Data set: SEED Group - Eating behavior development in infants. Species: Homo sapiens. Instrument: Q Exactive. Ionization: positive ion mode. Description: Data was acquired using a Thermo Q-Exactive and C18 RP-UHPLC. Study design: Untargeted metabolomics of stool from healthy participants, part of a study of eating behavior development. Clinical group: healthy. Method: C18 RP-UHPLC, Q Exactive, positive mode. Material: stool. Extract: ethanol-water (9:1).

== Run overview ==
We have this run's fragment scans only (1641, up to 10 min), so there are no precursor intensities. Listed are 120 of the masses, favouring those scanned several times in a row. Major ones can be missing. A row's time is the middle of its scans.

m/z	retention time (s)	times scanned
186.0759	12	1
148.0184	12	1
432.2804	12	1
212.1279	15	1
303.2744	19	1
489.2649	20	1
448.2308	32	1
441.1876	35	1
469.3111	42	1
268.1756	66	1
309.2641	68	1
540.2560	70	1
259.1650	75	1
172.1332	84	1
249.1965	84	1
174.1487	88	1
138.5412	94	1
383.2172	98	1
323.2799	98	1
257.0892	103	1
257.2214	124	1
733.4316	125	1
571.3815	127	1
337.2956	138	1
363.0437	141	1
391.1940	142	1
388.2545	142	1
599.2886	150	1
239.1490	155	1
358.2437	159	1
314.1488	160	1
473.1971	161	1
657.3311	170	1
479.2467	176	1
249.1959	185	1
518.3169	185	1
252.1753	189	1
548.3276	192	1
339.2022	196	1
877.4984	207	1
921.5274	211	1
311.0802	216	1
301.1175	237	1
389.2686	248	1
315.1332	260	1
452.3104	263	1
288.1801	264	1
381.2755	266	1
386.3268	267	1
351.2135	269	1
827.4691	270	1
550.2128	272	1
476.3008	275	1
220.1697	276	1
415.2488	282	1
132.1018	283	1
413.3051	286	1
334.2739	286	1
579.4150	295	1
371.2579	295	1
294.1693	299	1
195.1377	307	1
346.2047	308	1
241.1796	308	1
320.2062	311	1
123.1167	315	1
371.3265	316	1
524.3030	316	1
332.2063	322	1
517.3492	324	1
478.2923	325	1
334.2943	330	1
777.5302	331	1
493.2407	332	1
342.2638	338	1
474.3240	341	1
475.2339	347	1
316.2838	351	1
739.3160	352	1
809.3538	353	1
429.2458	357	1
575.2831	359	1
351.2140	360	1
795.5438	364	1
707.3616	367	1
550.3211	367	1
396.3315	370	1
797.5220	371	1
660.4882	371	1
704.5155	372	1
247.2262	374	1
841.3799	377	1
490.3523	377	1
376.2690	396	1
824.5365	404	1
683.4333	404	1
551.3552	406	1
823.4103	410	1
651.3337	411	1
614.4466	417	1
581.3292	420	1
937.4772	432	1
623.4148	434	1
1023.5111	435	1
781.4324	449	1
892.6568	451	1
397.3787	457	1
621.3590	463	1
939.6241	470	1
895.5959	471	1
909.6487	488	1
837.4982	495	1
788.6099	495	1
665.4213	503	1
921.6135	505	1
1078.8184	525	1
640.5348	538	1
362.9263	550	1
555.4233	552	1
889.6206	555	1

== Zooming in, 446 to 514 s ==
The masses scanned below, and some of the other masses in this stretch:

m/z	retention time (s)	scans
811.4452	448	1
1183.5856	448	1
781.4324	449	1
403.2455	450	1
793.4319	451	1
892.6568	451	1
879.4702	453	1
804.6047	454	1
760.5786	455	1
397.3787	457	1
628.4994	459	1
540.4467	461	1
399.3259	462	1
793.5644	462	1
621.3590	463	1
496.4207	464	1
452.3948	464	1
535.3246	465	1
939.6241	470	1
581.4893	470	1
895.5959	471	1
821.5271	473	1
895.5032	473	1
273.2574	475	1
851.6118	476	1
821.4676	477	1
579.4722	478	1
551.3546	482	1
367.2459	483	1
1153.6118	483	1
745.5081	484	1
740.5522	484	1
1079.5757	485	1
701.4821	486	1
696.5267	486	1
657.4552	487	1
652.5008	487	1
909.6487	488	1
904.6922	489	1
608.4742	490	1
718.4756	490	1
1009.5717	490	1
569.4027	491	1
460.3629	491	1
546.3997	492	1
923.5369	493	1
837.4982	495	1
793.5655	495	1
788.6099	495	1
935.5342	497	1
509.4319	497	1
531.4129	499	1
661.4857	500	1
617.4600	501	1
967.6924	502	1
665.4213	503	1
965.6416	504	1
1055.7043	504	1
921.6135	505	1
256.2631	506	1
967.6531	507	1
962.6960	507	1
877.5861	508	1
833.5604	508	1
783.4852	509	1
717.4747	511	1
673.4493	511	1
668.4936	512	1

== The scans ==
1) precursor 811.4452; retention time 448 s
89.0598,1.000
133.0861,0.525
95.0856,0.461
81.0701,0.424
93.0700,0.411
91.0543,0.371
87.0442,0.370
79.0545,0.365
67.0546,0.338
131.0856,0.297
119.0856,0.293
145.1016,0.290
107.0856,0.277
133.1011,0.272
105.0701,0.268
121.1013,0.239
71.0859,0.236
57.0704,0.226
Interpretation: Best formula C42H66O15 as [M+H]+; not identified further.
Peak assignments:
57.0704: C4H9+
67.0546: C5H7+
71.0859: C5H11+
79.0545: C6H7+
81.0701: C6H9+
87.0442: C4H7O2+
89.0598: C4H9O2+
91.0543: C7H7+
93.0700: C7H9+
95.0856: C7H11+
105.0701: C8H9+
107.0856: C8H11+
119.0856: C9H11+
131.0856: C10H11+
145.1016: C11H13+

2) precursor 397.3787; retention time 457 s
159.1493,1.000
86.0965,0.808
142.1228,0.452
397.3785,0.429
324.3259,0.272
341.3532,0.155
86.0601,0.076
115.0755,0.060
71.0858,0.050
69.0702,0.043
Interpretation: C24H49N2O2+; most likely C24H48N2O2 as [M+H]+. No structure assigned. Estimated probability 0.97.
Possible structures for C24H48N2O2 [M+H]+ (probability):
CCCCCCCCCCCCCCCC(=O)NCCCCCNC(=O)CC (in silico) 0.13
not listed 0.87
Peak assignments:
69.0702: C5H9+
71.0858: C5H11+
86.0601: C4H8NO+
86.0965: C5H12N+
115.0755: C6H11O2+
142.1228: C8H16NO+
159.1493: C8H19N2O+
324.3259: C21H42NO+ (loss of C3H7NO)
341.3532: C21H45N2O+ (loss of C3H4O)
397.3785: precursor

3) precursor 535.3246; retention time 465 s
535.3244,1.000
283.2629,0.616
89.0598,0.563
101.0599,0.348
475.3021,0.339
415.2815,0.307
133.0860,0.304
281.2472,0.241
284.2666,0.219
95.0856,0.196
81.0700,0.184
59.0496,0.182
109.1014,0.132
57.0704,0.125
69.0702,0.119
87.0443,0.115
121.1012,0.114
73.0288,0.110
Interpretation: C28H48NaO8+; most likely C28H48O8 as [M+Na]+. No structure assigned. Estimated probability 0.93.
Peak assignments:
57.0704: C4H9+
59.0496: C3H7O+
69.0702: C5H9+
73.0288: C3H5O2+
81.0700: C6H9+
87.0443: C4H7O2+
95.0856: C7H11+
101.0599: C5H9O2+
109.1014: C8H13+
281.2472: C18H33O2+
283.2629: C18H35O2+
415.2815: C24H40NaO4+
475.3021: C26H44NaO6+ (loss of C2H4O2)
535.3244: precursor

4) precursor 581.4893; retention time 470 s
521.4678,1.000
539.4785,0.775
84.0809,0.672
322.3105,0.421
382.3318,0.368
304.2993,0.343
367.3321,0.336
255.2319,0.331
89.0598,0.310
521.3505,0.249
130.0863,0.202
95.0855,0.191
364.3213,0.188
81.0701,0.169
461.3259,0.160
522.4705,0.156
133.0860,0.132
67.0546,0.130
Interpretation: Losses from the precursor: C2H2O to 539.4785, C2H4O2 to 521.4678. Low-mass fragments fit 130.0863 C6H12NO2+, 95.0855 C7H11+, 89.0598 C4H9O2+, 84.0809 C5H10N+, 81.0701 C6H9+, 67.0546 C5H7+. Often a marker: 89.0598 (polyethylene glycol unit), 84.0809 (lysine or pipecolate immonium); isomers are possible.

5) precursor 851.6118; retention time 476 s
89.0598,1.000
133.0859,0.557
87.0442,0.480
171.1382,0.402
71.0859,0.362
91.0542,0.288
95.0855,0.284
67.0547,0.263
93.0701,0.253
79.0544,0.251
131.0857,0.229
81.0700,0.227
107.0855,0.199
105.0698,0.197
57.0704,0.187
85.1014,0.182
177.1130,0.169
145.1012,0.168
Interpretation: Low-mass fragments fit 171.1382 C10H19O2+, 145.1012 C11H13+, 131.0857 C10H11+, 107.0855 C8H11+, 105.0698 C8H9+, 95.0855 C7H11+, 93.0701 C7H9+, 91.0542 C7H7+, 89.0598 C4H9O2+, 87.0442 C4H7O2+, 85.1014 C6H13+, 81.0700 C6H9+, 79.0544 C6H7+, 71.0859 C5H11+, 67.0547 C5H7+, 57.0704 C4H9+. Often a marker: 91.0542 (benzyl or tropylium), 89.0598 (polyethylene glycol unit); isomers are possible.

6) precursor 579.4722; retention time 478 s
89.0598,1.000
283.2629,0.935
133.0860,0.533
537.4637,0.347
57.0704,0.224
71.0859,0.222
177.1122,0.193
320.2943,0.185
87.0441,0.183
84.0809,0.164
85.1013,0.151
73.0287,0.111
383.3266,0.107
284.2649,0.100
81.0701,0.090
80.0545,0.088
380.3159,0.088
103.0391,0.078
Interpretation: Losses from the precursor: C2H2O to 537.4637. Low-mass fragments fit 103.0391 C4H7O3+, 89.0598 C4H9O2+, 87.0441 C4H7O2+, 85.1013 C6H13+, 84.0809 C5H10N+, 81.0701 C6H9+, 73.0287 C3H5O2+, 71.0859 C5H11+, 57.0704 C4H9+. Often a marker: 89.0598 (polyethylene glycol unit), 84.0809 (lysine or pipecolate immonium); isomers are possible.

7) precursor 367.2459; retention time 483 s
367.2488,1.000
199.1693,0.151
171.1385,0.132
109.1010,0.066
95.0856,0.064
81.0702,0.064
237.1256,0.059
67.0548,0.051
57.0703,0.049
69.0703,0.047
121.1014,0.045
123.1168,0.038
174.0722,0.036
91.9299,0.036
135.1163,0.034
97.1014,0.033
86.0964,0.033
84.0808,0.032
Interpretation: Low-mass fragments fit 171.1385 C10H19O2+, 135.1163 C10H15+, 123.1168 C9H15+, 109.1010 C8H13+, 97.1014 C7H13+, 95.0856 C7H11+, 86.0964 C5H12N+, 84.0808 C5H10N+, 81.0702 C6H9+, 69.0703 C5H9+, 67.0548 C5H7+, 57.0703 C4H9+. Often a marker: 86.0964 (leucine or isoleucine immonium), 84.0808 (lysine or pipecolate immonium); isomers are possible.

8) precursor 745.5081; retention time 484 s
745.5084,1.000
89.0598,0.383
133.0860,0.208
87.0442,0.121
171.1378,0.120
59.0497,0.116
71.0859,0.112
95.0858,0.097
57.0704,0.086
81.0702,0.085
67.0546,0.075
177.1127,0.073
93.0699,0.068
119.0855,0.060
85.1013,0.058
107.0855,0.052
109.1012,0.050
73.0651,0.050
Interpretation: C38H74NaO12+; most likely C38H74O12 as [M+Na]+. No structure assigned. This ion alone may not settle the call. Estimated probability 0.91.
Peak assignments:
57.0704: C4H9+
59.0497: C3H7O+
67.0546: C5H7+
71.0859: C5H11+
73.0651: C4H9O+
81.0702: C6H9+
85.1013: C6H13+
87.0442: C4H7O2+
89.0598: C4H9O2+
93.0699: C7H9+
95.0858: C7H11+
107.0855: C8H11+
109.1012: C8H13+
119.0855: C9H11+
171.1378: C10H19O2+
177.1127: C8H17O4+
745.5084: precursor

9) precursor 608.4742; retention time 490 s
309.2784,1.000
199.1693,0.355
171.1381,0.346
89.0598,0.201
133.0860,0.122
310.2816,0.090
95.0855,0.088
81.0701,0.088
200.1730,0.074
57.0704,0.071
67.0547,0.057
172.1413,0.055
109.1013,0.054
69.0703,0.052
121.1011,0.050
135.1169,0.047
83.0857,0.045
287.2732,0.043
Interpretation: Candidate ion formulas, none certain: C32H66NO9+, score 0.28. Low-mass fragments fit 171.1381 C10H19O2+, 109.1013 C8H13+, 95.0855 C7H11+, 89.0598 C4H9O2+, 81.0701 C6H9+, 69.0703 C5H9+, 67.0547 C5H7+, 57.0704 C4H9+. Often a marker: 89.0598 (polyethylene glycol unit); isomers are possible.

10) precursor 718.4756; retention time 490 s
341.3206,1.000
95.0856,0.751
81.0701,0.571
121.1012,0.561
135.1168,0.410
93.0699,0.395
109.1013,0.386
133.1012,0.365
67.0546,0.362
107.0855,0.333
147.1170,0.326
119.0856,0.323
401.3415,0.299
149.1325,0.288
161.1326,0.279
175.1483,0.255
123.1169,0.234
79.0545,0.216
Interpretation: Ion C37H68NO12+; neutral C37H64O12, RDBE 6; structure open.
Peak assignments:
67.0546: C5H7+
79.0545: C6H7+
81.0701: C6H9+
93.0699: C7H9+
95.0856: C7H11+
107.0855: C8H11+
109.1013: C8H13+
119.0856: C9H11+
123.1169: C9H15+
135.1168: C10H15+
147.1170: C11H15+
149.1325: C11H17+
161.1326: C12H17+
175.1483: C13H19+
341.3206: C25H41+
401.3415: C27H45O2+

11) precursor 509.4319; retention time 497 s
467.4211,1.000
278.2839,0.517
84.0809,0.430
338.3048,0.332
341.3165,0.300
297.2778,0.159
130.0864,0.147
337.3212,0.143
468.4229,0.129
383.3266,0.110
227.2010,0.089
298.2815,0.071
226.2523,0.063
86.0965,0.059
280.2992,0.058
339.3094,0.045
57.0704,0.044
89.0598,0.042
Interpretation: Ion formula probably C30H57N2O4+. Estimated probability 0.78.
Peak assignments:
57.0704: C4H9+
84.0809: C5H10N+
86.0965: C5H12N+
130.0864: C6H12NO2+
226.2523: C15H32N+
227.2010: C14H27O2+
278.2839: C19H36N+
280.2992: C19H38N+
297.2778: C19H37O2+
337.3212: C21H41N2O+
338.3048: C21H40NO2+
341.3165: C20H41N2O2+
383.3266: C22H43N2O3+
467.4211: C28H55N2O3+ (loss of C2H2O)

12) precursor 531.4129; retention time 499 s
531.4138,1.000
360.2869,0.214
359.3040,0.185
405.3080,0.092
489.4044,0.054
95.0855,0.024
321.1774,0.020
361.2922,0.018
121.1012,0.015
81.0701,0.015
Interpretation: Ion formula probably C30H56N2NaO4+. This ion alone may not settle the call. Estimated probability 0.75.
Peak assignments:
81.0701: C6H9+
95.0855: C7H11+
321.1774: C15H26N2NaO4+
360.2869: C21H39NNaO2+
405.3080: C22H42N2NaO3+
531.4138: precursor

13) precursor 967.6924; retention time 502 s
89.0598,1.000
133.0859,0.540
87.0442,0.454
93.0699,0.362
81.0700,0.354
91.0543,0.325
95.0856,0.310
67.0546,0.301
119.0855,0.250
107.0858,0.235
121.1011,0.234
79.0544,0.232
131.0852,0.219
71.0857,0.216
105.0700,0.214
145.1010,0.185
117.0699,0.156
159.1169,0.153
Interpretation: Low-mass fragments fit 159.1169 C12H15+, 145.1010 C11H13+, 131.0852 C10H11+, 119.0855 C9H11+, 117.0699 C9H9+, 107.0858 C8H11+, 105.0700 C8H9+, 95.0856 C7H11+, 93.0699 C7H9+, 91.0543 C7H7+, 89.0598 C4H9O2+, 87.0442 C4H7O2+, 81.0700 C6H9+, 79.0544 C6H7+, 71.0857 C5H11+, 67.0546 C5H7+. Often a marker: 91.0543 (benzyl or tropylium), 89.0598 (polyethylene glycol unit); isomers are possible.

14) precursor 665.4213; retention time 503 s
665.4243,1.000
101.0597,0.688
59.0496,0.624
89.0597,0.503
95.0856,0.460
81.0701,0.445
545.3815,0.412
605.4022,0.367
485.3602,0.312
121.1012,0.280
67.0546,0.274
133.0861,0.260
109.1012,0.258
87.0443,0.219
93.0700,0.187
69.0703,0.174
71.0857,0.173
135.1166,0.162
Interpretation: Ion formula probably C35H62NaO10+. Estimated probability 0.77.
Peak assignments:
59.0496: C3H7O+
67.0546: C5H7+
69.0703: C5H9+
71.0857: C5H11+
81.0701: C6H9+
87.0443: C4H7O2+
93.0700: C7H9+
95.0856: C7H11+
101.0597: C5H9O2+
109.1012: C8H13+
135.1166: C10H15+
485.3602: C29H50NaO4+
605.4022: C33H58NaO8+ (loss of C2H4O2)
665.4243: precursor

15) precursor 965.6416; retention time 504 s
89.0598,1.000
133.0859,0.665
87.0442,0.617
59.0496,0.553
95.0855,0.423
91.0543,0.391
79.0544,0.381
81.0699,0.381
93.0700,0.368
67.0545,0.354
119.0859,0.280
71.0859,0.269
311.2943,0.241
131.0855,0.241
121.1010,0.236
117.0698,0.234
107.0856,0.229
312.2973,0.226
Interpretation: Low-mass fragments fit 131.0855 C10H11+, 119.0859 C9H11+, 117.0698 C9H9+, 107.0856 C8H11+, 95.0855 C7H11+, 93.0700 C7H9+, 91.0543 C7H7+, 89.0598 C4H9O2+, 87.0442 C4H7O2+, 81.0699 C6H9+, 79.0544 C6H7+, 71.0859 C5H11+, 67.0545 C5H7+, 59.0496 C3H7O+. Often a marker: 91.0543 (benzyl or tropylium), 89.0598 (polyethylene glycol unit); isomers are possible.

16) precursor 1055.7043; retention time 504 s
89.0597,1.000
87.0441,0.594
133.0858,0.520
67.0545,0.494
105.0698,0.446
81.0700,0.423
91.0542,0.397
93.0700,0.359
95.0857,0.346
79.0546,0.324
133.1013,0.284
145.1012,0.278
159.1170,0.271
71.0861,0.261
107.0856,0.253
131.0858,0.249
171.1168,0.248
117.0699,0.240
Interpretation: C52H104NaO19+; most likely C52H104O19 as [M+Na]+. No structure assigned. This ion alone may not settle the call. Estimated probability 0.84.
Peak assignments:
67.0545: C5H7+
71.0861: C5H11+
79.0546: C6H7+
81.0700: C6H9+
87.0441: C4H7O2+
89.0597: C4H9O2+
91.0542: C7H7+
93.0700: C7H9+
95.0857: C7H11+
105.0698: C8H9+
107.0856: C8H11+
117.0699: C9H9+
131.0858: C10H11+
145.1012: C11H13+
159.1170: C12H15+
171.1168: C13H15+

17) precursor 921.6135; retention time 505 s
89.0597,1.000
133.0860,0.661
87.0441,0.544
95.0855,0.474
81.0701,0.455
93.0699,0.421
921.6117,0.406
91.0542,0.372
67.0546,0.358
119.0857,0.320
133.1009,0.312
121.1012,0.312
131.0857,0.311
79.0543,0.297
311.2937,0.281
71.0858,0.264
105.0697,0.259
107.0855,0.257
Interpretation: C46H90NaO16+; most likely C46H90O16 as [M+Na]+. No structure assigned. This ion alone may not settle the call. Estimated probability 0.84.
Peak assignments:
67.0546: C5H7+
71.0858: C5H11+
79.0543: C6H7+
81.0701: C6H9+
87.0441: C4H7O2+
89.0597: C4H9O2+
91.0542: C7H7+
93.0699: C7H9+
95.0855: C7H11+
105.0697: C8H9+
107.0855: C8H11+
119.0857: C9H11+
131.0857: C10H11+
311.2937: C20H39O2+
921.6117: precursor

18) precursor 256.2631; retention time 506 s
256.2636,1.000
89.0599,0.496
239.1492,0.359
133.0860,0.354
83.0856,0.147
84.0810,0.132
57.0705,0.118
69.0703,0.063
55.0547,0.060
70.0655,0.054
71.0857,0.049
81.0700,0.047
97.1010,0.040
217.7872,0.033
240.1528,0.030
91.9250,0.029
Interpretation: Ion formula probably C16H34NO+.

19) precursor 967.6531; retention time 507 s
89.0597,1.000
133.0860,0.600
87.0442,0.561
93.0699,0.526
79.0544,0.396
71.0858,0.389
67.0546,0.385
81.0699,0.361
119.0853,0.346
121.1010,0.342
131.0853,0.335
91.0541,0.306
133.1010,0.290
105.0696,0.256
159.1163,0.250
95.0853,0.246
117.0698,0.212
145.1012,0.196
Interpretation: C48H96NaO17+; most likely C48H96O17 as [M+Na]+. No structure assigned. This ion alone may not settle the call. Estimated probability 0.74.
Peak assignments:
67.0546: C5H7+
71.0858: C5H11+
79.0544: C6H7+
81.0699: C6H9+
87.0442: C4H7O2+
89.0597: C4H9O2+
91.0541: C7H7+
93.0699: C7H9+
95.0853: C7H11+
105.0696: C8H9+
117.0698: C9H9+
119.0853: C9H11+
131.0853: C10H11+
145.1012: C11H13+
159.1163: C12H15+

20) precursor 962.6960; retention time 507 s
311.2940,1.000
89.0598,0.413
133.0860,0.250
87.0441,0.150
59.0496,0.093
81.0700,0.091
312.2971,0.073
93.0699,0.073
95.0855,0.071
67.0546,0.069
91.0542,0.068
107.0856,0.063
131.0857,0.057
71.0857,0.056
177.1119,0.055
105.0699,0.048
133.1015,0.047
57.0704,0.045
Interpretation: Elutes with scan 19, and the two masses fit one molecule, C48H96O17, as [M+Na]+ there and [M+NH4]+ here. The ion is then C48H100NO17+.
Possible structures for C48H96O17 [M+NH4]+ (probability):
CCCCCCCCCCCCCCCCCC(=O)OCCOCCOCCOCCOCCOCCOCCOCCOCCOCCOCCOCCOCCOCCOCCO (in silico) 0.20
not listed 0.80
Peak assignments:
57.0704: C4H9+
59.0496: C3H7O+
67.0546: C5H7+
71.0857: C5H11+
81.0700: C6H9+
87.0441: C4H7O2+
89.0598: C4H9O2+
91.0542: C7H7+
93.0699: C7H9+
95.0855: C7H11+
105.0699: C8H9+
107.0856: C8H11+
131.0857: C10H11+
177.1119: C8H17O4+
311.2940: C20H39O2+

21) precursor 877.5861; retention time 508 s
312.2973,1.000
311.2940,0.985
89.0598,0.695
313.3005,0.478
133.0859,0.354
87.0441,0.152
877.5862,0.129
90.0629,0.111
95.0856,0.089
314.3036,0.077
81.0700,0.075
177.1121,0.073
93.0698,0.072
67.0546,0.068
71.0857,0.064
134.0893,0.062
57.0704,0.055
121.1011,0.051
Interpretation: Low-mass fragments fit 95.0856 C7H11+, 93.0698 C7H9+, 89.0598 C4H9O2+, 87.0441 C4H7O2+, 81.0700 C6H9+, 71.0857 C5H11+, 67.0546 C5H7+, 57.0704 C4H9+. Often a marker: 89.0598 (polyethylene glycol unit); isomers are possible.

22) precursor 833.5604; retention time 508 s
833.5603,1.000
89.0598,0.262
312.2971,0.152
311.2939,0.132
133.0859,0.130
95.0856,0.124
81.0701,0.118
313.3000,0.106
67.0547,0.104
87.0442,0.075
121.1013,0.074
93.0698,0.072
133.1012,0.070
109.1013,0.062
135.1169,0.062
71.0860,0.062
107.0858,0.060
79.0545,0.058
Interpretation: C42H82NaO14+; most likely C42H82O14 as [M+Na]+. No structure assigned. This ion alone may not settle the call. Estimated probability 0.84.
Peak assignments:
67.0547: C5H7+
71.0860: C5H11+
79.0545: C6H7+
81.0701: C6H9+
87.0442: C4H7O2+
89.0598: C4H9O2+
93.0698: C7H9+
95.0856: C7H11+
107.0858: C8H11+
109.1013: C8H13+
135.1169: C10H15+
311.2939: C20H39O2+
833.5603: precursor

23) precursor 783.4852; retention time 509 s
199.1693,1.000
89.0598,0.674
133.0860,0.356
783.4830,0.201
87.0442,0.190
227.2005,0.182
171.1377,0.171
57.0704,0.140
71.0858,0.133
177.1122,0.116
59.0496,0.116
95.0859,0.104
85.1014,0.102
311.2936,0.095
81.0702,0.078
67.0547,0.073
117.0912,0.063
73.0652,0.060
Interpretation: Low-mass fragments fit 117.0912 C6H13O2+, 95.0859 C7H11+, 89.0598 C4H9O2+, 87.0442 C4H7O2+, 85.1014 C6H13+, 81.0702 C6H9+, 73.0652 C4H9O+, 71.0858 C5H11+, 67.0547 C5H7+, 59.0496 C3H7O+, 57.0704 C4H9+. Often a marker: 89.0598 (polyethylene glycol unit); isomers are possible.

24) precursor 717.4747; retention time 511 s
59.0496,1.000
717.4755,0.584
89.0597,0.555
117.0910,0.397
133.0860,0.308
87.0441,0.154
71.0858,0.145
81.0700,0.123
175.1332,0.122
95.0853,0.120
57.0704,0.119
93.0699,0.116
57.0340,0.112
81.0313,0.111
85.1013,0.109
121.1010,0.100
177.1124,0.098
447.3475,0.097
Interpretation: Tentatively CCCCCCCCCCCCCCCCCC(=O)OCCOCCOCCOCCOCCOCCOCCOCCOCC(=O)O or a related isomer (C36H70O12, [M+Na]+). Estimated probability 0.67.
Peak assignments:
57.0340: C3H5O+
57.0704: C4H9+
59.0496: C3H7O+
71.0858: C5H11+
81.0313: C3H6NaO+
81.0700: C6H9+
85.1013: C6H13+
87.0441: C4H7O2+
89.0597: C4H9O2+
93.0699: C7H9+
95.0853: C7H11+
117.0910: C6H13O2+
175.1332: C9H19O3+
177.1124: C8H17O4+
717.4755: precursor

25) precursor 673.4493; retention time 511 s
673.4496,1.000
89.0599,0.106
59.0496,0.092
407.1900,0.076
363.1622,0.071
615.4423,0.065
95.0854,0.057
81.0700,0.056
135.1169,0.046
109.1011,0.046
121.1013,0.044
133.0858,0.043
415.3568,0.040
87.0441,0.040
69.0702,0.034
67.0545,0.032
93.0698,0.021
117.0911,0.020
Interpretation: Tentatively CCCCCCCCCCCCCCCCCC(=O)OCCOCCOCCOCCOCCOCCOCCOCC(=O)O or a related isomer (C34H66O11, [M+Na]+). This scan alone may not settle the call. Estimated probability 0.58.
Peak assignments:
59.0496: C3H7O+
67.0545: C5H7+
69.0702: C5H9+
81.0700: C6H9+
87.0441: C4H7O2+
89.0599: C4H9O2+
93.0698: C7H9+
95.0854: C7H11+
109.1011: C8H13+
117.0911: C6H13O2+
135.1169: C10H15+
363.1622: C14H28NaO9+
415.3568: C26H48NaO2+
615.4423: C32H64NaO9+ (loss of C2H2O2)
673.4496: precursor

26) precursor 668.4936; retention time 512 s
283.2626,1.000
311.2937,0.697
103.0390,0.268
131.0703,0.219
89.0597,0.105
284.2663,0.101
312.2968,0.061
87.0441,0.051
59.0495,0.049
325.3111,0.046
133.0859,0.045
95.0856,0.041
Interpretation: Appears at about the same time as scan 25, and together they fit one molecule, C34H66O11, as [M+Na]+ there and [M+NH4]+ here. Tentatively CCCCCCCCCCCCCCCCCC(=O)OCCOCCOCCOCCOCCOCCOCCOCC(=O)O or a related isomer (C34H66O11, [M+NH4]+). Estimated probability 0.68.
Peak assignments:
59.0495: C3H7O+
87.0441: C4H7O2+
89.0597: C4H9O2+
95.0856: C7H11+
103.0390: C4H7O3+
131.0703: C6H11O3+
283.2626: C18H35O2+
311.2937: C20H39O2+
325.3111: C21H41O2+

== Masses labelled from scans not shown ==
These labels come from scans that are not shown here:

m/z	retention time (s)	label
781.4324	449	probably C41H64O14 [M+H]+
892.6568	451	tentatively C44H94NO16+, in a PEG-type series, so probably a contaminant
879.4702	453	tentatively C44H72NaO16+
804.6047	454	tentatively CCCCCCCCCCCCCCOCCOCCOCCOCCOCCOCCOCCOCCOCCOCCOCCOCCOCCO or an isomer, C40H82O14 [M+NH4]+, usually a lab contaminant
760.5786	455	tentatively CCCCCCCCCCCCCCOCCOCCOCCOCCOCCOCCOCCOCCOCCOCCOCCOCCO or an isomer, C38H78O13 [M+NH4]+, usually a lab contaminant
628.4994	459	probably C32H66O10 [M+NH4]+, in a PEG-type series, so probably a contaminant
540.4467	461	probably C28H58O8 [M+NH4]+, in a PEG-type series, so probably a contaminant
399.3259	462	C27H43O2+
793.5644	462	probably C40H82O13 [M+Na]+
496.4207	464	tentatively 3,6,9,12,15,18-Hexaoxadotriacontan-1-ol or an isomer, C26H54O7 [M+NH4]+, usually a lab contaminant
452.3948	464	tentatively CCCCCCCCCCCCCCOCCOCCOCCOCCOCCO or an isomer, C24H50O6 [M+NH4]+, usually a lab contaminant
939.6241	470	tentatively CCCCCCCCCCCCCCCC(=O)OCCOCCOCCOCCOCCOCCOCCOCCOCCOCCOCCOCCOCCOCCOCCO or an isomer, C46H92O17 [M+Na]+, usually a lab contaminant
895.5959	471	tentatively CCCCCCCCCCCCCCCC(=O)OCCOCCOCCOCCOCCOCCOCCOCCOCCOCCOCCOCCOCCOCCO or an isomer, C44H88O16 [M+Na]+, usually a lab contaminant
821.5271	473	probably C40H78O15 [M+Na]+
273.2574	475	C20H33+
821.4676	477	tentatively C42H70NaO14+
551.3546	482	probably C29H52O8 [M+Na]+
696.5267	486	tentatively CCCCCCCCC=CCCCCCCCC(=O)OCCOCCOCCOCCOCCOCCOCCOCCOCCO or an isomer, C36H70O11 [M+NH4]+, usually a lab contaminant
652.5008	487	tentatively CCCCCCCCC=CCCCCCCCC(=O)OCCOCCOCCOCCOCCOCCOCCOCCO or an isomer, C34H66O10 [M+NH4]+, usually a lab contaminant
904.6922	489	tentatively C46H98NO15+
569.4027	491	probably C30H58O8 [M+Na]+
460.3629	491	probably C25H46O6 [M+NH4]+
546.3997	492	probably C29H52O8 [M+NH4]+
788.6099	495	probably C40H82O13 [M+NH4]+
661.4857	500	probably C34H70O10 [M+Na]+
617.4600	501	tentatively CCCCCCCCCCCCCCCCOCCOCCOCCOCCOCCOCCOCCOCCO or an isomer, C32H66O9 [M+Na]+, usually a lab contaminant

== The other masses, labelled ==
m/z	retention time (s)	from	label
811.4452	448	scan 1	probably C42H66O15 [M+H]+
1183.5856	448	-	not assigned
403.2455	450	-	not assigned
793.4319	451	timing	probably [M+H-H2O]+ of the molecule that gives 811.4452 (C42H66O15)
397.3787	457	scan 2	probably C24H48N2O2 [M+H]+
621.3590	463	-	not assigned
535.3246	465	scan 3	probably C28H48O8 [M+Na]+
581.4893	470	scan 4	not assigned
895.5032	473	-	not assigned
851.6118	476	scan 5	not assigned
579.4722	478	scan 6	not assigned
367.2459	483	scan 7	not assigned
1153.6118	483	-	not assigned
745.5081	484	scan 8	probably C38H74O12 [M+Na]+
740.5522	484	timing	probably [M+NH4]+ of the molecule that gives 745.5081 (C38H74O12)
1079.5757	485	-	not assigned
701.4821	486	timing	probably [M+Na]+ of the molecule that gives 696.5267 (C36H70O11), usually a lab contaminant
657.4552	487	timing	probably [M+Na]+ of the molecule that gives 652.5008 (C34H66O10), usually a lab contaminant
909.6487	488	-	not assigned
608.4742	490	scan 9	not assigned
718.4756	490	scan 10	C37H68NO12+
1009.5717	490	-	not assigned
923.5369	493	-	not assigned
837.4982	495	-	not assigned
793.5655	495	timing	probably [M+Na]+ of the molecule that gives 788.6099 (C40H82O13)
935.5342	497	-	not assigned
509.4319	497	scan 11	tentatively C30H57N2O4+
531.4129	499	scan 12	tentatively C30H56N2NaO4+
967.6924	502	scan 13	not assigned
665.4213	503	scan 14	tentatively C35H62NaO10+
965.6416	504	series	probably a PEG-type polymer or detergent, one of a series with steps of C2H4O
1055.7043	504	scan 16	probably C52H104O19 [M+Na]+
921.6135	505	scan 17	probably C46H90O16 [M+Na]+, in a PEG-type series, so probably a contaminant
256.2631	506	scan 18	tentatively C16H34NO+
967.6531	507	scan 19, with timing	probably [M+Na]+ of the molecule that gives 962.6960 (C48H96O17)
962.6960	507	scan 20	probably C48H96O17 [M+NH4]+
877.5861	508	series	probably a PEG-type polymer or detergent, one of a series with steps of C2H4O
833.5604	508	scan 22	probably C42H82O14 [M+Na]+, in a PEG-type series, so probably a contaminant
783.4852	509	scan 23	not assigned
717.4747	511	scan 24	tentatively CCCCCCCCCCCCCCCCCC(=O)OCCOCCOCCOCCOCCOCCOCCOCCOCC(=O)O or an isomer, C36H70O12 [M+Na]+, usually a lab contaminant
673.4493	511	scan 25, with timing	probably [M+Na]+ of the molecule that gives 668.4936 (C34H66O11), usually a lab contaminant
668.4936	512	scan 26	tentatively CCCCCCCCCCCCCCCCCC(=O)OCCOCCOCCOCCOCCOCCOCCOCC(=O)O or an isomer, C34H66O11 [M+NH4]+, usually a lab contaminant

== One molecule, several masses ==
- At 448 s, 2 masses probably come from one molecule, C42H66O15: 811.4452 [M+H]+ and 793.4319 [M+H-H2O]+.
- At 484 s, 2 masses probably come from one molecule, C38H74O12: 745.5081 [M+Na]+ and 740.5522 [M+NH4]+.
- At 486 s, 2 masses probably come from one molecule, tentatively CCCCCCCCC=CCCCCCCCC(=O)OCCOCCOCCOCCOCCOCCOCCOCCOCCO or an isomer (C36H70O11), usually a lab contaminant: 696.5267 [M+NH4]+ and 701.4821 [M+Na]+.
- At 487 s, 2 masses probably come from one molecule, tentatively CCCCCCCCC=CCCCCCCCC(=O)OCCOCCOCCOCCOCCOCCOCCOCCO or an isomer (C34H66O10), usually a lab contaminant: 652.5008 [M+NH4]+ and 657.4552 [M+Na]+.
- At 495 s, 2 masses probably come from one molecule, C40H82O13: 788.6099 [M+NH4]+ and 793.5655 [M+Na]+.
- At 507 s, 2 masses probably come from one molecule, C48H96O17: 962.6960 [M+NH4]+ and 967.6531 [M+Na]+.
- At 512 s, 2 masses probably come from one molecule, tentatively CCCCCCCCCCCCCCCCCC(=O)OCCOCCOCCOCCOCCOCCOCCOCC(=O)O or an isomer (C34H66O11), usually a lab contaminant: 668.4936 [M+NH4]+ and 673.4493 [M+Na]+.